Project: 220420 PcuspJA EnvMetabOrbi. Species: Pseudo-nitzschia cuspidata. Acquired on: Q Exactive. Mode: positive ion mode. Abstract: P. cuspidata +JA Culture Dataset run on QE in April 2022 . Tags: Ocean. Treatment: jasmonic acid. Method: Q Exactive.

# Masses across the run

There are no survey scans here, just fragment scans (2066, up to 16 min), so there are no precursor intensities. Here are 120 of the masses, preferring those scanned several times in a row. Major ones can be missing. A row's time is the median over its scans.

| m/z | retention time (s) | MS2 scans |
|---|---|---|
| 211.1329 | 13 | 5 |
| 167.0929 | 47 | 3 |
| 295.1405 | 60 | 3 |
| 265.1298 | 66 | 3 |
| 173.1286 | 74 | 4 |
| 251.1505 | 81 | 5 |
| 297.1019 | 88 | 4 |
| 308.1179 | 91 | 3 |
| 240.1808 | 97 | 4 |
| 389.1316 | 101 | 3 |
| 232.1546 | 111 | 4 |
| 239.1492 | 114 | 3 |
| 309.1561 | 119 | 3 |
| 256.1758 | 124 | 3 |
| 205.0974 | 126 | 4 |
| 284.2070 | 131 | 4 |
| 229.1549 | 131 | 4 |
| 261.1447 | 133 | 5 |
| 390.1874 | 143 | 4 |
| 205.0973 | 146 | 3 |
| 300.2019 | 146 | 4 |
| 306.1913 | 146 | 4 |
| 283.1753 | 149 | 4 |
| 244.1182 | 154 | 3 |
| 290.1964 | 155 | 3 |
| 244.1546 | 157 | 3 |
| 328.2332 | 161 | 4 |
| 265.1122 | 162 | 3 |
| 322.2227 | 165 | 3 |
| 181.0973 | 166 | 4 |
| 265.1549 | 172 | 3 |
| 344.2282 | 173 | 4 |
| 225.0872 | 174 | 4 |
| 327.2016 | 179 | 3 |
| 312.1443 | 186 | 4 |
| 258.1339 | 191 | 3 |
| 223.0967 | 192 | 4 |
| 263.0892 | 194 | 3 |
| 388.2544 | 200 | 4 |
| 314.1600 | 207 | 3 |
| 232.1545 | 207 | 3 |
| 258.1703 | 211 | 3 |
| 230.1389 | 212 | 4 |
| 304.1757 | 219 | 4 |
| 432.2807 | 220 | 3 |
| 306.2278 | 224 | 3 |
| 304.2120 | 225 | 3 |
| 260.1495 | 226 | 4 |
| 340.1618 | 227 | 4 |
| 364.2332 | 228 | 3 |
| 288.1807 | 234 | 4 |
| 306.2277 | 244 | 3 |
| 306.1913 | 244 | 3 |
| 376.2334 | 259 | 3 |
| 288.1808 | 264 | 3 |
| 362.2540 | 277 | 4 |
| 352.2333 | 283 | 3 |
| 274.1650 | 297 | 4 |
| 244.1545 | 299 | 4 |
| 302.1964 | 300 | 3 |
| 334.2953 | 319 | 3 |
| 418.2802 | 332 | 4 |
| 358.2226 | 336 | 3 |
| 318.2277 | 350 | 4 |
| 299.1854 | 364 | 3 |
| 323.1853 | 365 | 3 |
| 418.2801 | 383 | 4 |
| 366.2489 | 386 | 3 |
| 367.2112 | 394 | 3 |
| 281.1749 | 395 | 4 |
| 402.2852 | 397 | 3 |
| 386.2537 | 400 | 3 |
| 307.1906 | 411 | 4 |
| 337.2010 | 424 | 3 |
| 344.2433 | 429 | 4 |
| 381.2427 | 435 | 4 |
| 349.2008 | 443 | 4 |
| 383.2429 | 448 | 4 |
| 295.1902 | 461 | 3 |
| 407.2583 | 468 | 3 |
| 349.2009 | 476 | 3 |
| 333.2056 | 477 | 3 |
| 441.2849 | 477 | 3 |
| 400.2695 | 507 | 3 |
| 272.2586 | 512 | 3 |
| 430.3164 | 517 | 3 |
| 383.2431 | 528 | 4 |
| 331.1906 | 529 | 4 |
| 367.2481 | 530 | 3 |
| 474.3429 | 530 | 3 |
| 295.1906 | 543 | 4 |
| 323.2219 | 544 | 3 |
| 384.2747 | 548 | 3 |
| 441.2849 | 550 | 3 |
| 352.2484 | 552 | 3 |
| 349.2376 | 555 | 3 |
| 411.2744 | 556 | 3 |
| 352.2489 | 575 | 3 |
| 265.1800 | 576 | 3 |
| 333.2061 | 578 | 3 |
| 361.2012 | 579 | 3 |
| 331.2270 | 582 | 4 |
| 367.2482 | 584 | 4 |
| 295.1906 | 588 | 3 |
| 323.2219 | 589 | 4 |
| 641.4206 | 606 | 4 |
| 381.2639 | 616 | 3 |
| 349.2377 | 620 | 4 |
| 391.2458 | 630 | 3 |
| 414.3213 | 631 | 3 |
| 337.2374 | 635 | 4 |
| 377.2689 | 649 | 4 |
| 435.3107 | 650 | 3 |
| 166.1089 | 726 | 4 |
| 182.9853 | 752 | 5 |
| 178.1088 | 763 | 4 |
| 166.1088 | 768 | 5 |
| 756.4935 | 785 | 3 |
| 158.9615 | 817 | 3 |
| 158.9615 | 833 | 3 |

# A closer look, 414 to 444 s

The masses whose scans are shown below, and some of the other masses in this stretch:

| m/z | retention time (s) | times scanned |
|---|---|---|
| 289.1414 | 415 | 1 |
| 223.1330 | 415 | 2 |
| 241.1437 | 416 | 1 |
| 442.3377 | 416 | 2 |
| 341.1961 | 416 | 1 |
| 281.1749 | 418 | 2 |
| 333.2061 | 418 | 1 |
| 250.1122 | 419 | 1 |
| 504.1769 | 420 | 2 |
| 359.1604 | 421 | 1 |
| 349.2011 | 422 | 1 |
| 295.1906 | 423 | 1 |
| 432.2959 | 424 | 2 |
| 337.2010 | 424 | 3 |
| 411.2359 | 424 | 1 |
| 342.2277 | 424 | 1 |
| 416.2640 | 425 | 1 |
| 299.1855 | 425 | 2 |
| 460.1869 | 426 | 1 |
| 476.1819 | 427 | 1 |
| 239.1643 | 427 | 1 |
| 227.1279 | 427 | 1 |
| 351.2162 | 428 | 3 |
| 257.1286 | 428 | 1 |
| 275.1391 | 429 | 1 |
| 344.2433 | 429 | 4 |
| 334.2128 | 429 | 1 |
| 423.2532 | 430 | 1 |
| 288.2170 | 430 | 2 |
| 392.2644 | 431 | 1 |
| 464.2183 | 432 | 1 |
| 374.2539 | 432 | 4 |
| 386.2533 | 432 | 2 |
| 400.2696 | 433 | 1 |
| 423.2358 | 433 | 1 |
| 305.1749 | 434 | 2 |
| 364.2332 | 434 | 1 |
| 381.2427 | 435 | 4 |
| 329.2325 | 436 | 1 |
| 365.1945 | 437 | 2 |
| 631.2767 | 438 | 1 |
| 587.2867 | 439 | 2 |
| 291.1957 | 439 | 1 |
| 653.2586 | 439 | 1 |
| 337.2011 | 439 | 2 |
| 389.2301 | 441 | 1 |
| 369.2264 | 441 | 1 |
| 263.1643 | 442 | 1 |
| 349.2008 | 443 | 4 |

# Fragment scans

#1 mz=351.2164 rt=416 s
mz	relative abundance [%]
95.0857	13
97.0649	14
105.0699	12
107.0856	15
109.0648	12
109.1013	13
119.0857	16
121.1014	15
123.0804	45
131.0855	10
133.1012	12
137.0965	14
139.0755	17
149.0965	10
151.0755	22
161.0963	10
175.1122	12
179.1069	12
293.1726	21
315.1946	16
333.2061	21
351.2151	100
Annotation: Ion formula C20H31O5+; adduct and structure open.

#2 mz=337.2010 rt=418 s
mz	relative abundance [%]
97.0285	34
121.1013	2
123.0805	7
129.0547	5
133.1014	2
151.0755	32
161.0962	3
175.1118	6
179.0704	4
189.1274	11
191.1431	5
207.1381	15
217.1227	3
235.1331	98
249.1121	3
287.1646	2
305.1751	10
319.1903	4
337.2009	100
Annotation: C19H29O5+; most likely C19H28O5 as [M+H]+. No structure assigned.

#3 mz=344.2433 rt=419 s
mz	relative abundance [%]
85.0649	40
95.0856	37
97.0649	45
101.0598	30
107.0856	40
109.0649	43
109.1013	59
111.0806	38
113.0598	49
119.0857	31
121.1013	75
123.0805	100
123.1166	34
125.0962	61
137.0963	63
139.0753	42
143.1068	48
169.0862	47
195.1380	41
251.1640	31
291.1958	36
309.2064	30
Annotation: Ion formula C18H34NO5+; adduct and structure open.

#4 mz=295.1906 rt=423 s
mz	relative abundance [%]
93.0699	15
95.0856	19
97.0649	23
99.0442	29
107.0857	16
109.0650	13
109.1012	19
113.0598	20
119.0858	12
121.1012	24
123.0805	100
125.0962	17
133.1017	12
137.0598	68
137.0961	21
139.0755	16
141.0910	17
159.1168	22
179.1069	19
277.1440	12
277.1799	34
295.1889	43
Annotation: Ion formula C17H27O4+; adduct and structure open.

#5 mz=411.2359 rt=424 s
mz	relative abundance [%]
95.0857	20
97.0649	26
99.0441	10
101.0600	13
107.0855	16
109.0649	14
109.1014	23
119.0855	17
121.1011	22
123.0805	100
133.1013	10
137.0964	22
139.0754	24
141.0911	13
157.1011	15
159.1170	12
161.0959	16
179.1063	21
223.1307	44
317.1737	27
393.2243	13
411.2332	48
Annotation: Losses from the precursor: H2O to 393.2243. Low-mass fragments fit 119.0855 C9H11+, 109.1014 C8H13+, 107.0855 C8H11+, 97.0649 C6H9O+, 95.0857 C7H11+. Tentative formulas, best first: C20H36NaO7+, score 0.33.

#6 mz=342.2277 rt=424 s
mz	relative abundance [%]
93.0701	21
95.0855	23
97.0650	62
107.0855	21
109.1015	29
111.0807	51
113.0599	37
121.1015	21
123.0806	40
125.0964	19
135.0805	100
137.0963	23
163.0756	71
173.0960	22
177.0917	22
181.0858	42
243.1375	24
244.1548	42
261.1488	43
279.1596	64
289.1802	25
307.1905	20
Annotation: Ion formula C18H32NO5+; adduct and structure open.

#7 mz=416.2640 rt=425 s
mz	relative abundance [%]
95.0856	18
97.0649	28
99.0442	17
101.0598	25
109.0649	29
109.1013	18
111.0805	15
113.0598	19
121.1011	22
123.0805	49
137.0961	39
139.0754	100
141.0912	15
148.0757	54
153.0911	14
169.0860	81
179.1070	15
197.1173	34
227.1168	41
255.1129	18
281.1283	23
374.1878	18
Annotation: Ion formula C21H38NO7+; adduct and structure open.

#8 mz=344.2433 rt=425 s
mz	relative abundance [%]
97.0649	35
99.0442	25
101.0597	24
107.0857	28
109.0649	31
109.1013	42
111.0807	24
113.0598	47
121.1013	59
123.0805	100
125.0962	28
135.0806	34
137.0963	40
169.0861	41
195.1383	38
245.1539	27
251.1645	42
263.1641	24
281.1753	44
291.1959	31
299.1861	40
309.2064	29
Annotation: Ion formula C18H34NO5+; adduct and structure open.

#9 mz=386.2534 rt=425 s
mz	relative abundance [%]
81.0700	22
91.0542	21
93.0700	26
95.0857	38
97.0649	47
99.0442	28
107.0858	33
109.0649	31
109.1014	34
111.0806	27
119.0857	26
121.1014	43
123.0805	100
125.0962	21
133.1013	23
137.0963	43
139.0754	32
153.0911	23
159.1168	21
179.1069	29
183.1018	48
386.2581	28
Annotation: C20H36NO6+; most likely C20H32O6 as [M+NH4]+. No structure assigned.

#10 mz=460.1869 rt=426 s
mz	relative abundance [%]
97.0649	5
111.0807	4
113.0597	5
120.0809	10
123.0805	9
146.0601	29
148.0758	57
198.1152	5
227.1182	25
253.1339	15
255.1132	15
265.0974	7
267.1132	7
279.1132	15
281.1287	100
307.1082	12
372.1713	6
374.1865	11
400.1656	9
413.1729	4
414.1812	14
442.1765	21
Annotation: C26H26N3O5+; most likely C26H25N3O5 as [M+H]+. No structure assigned. Likely class: Benzene and substituted derivatives.

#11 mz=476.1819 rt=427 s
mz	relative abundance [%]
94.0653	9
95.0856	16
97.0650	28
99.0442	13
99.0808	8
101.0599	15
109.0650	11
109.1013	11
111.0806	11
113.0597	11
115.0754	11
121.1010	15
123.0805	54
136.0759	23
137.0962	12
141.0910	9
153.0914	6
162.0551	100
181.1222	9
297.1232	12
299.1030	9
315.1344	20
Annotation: Low-mass fragments fit 136.0759 C8H10NO+, 101.0599 C5H9O2+, 99.0442 C5H7O2+, 97.0650 C6H9O+, 95.0856 C7H11+. Possible markers: 136.0759 (tyrosine immonium). Tentative formulas, best first: C26H26N3O6+, score 0.53. Top candidate: [M+H]+ of C26H25N3O6.

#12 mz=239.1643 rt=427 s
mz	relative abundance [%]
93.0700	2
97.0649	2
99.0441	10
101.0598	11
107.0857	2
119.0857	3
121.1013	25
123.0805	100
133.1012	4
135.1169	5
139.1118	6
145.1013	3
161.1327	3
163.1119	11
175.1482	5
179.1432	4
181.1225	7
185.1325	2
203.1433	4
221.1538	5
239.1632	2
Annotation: Ion formula C14H23O3+; adduct and structure open.

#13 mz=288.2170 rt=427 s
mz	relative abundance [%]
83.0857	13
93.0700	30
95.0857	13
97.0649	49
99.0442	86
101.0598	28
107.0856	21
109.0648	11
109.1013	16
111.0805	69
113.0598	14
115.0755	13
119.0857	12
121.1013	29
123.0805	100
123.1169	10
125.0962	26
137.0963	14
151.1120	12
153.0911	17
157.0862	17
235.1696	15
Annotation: Tentative composition C15H30NO4+.

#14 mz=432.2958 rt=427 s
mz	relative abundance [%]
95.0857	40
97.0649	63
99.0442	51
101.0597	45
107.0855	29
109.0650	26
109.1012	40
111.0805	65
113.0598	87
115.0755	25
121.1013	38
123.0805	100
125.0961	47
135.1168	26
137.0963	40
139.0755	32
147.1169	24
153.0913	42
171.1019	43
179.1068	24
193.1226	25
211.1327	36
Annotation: C22H42NO7+; most likely C22H38O7 as [M+NH4]+. No structure assigned.

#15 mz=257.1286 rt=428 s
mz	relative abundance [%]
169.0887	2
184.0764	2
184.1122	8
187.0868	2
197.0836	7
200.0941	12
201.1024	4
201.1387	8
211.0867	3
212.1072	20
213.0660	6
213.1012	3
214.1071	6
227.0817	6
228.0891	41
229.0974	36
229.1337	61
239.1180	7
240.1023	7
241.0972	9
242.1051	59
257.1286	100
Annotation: Ion formula C15H17N2O2+; adduct and structure open.

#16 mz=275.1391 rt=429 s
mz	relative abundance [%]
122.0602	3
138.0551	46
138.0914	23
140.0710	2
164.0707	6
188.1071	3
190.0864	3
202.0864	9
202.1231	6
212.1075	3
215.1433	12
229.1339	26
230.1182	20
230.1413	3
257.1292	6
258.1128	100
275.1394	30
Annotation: C15H19N2O3+; most likely C15H18N2O3 as [M+H]+. No structure assigned.

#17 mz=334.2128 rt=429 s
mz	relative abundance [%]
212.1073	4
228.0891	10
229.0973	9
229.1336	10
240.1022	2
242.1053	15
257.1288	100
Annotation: Tentative composition C18H28N3O3+.

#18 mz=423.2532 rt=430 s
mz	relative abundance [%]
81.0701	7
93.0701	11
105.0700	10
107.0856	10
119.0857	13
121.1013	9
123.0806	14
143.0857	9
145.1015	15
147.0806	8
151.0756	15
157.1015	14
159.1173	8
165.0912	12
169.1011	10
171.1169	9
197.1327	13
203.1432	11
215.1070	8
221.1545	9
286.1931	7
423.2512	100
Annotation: Ion formula C27H35O4+; adduct and structure open.

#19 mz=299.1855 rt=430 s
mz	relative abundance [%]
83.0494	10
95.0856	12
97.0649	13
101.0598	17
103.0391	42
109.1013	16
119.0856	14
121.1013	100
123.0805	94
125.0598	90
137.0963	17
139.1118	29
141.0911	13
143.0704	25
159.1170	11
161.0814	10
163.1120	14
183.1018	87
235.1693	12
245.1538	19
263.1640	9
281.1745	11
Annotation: Ion formula C16H27O5+; adduct and structure open.

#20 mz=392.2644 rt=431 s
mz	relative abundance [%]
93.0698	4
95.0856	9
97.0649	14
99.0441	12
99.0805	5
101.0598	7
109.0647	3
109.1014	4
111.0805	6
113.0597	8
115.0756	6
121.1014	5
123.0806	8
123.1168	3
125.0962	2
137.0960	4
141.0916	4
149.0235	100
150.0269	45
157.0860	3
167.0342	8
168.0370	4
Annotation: Tentative composition C19H38NO7+. This ion alone may not settle the call.

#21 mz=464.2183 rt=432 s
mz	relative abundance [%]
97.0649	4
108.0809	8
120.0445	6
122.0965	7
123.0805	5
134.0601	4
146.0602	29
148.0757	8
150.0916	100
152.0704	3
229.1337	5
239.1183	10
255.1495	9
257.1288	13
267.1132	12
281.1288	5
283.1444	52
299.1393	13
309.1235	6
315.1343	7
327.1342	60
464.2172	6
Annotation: Ion formula C26H30N3O5+; adduct and structure open. Likely class: Tetrapyrroles and derivatives.

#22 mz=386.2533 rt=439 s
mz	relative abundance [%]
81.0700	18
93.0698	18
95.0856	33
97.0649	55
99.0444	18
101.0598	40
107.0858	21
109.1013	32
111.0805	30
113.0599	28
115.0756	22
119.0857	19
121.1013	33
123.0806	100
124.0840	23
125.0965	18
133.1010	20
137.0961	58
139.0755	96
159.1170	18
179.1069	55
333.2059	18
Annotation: C20H36NO6+; most likely C20H32O6 as [M+NH4]+. No structure assigned.

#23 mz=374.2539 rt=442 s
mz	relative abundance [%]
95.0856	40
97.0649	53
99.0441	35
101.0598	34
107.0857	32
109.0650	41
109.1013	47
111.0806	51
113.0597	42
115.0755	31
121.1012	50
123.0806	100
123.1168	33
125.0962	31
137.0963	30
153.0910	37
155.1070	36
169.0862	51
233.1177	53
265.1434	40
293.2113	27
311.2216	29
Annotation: C19H36NO6+; most likely C19H32O6 as [M+NH4]+. No structure assigned.

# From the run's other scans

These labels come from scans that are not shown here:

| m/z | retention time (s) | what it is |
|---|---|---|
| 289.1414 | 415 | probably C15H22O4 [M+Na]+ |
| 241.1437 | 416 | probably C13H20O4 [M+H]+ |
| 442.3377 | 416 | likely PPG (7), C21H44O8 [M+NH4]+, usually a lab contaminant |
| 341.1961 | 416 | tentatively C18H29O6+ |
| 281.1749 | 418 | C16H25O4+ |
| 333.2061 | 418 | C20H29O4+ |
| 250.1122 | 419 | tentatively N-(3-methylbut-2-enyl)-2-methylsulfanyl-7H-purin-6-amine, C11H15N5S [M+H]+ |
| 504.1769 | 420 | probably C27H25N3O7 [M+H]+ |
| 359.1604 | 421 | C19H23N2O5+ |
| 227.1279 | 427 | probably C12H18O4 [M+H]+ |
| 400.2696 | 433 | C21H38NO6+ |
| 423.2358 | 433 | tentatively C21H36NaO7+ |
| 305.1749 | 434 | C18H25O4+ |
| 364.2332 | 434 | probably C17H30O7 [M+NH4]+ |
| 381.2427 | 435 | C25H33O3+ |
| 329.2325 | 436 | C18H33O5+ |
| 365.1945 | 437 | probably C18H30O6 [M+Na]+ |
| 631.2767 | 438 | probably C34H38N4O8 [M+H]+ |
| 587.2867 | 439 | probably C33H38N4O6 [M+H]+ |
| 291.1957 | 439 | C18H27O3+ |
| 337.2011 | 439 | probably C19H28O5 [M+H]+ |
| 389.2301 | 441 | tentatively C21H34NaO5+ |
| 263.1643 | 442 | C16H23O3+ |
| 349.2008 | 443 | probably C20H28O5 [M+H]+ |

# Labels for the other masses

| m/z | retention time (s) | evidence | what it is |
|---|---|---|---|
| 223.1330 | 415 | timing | probably [M+H-H2O]+ of the molecule that gives 241.1437 (C13H20O4) |
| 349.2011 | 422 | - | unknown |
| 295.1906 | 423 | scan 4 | C17H27O4+ |
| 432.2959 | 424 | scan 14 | probably C22H38O7 [M+NH4]+ |
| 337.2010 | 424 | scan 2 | probably C19H28O5 [M+H]+ |
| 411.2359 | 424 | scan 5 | unknown |
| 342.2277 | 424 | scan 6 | C18H32NO5+ |
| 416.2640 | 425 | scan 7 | C21H38NO7+ |
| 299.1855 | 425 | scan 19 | C16H27O5+ |
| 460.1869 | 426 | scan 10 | probably C26H25N3O5 [M+H]+ |
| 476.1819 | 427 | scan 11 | unknown |
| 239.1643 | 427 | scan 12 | C14H23O3+ |
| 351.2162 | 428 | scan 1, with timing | probably [M+H-H2O]+ of the molecule that gives 386.2533 (C20H32O6) |
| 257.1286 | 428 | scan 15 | C15H17N2O2+ |
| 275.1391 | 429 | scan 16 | probably C15H18N2O3 [M+H]+ |
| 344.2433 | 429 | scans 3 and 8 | C18H34NO5+ |
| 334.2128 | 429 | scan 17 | tentatively C18H28N3O3+ |
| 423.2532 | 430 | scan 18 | C27H35O4+ |
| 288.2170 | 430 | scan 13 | tentatively C15H30NO4+ |
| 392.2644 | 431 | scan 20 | tentatively C19H38NO7+ |
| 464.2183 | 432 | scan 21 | C26H30N3O5+ |
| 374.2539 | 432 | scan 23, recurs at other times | probably C19H32O6 [M+NH4]+ (perhaps background, or a peak's tail) |
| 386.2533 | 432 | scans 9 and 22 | probably C20H32O6 [M+NH4]+ |
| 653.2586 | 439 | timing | probably [M+Na]+ of the molecule that gives 631.2767 (C34H38N4O8) |
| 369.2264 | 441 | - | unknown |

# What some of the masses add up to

- At 416 s, 2 masses probably come from one molecule, C13H20O4: 241.1437 [M+H]+ and 223.1330 [M+H-H2O]+.
- At 432 s, 2 masses probably come from one molecule, C20H32O6: 386.2533 [M+NH4]+ and 351.2162 [M+H-H2O]+.
- At 438 s, 2 masses probably come from one molecule, C34H38N4O8: 631.2767 [M+H]+ and 653.2586 [M+Na]+.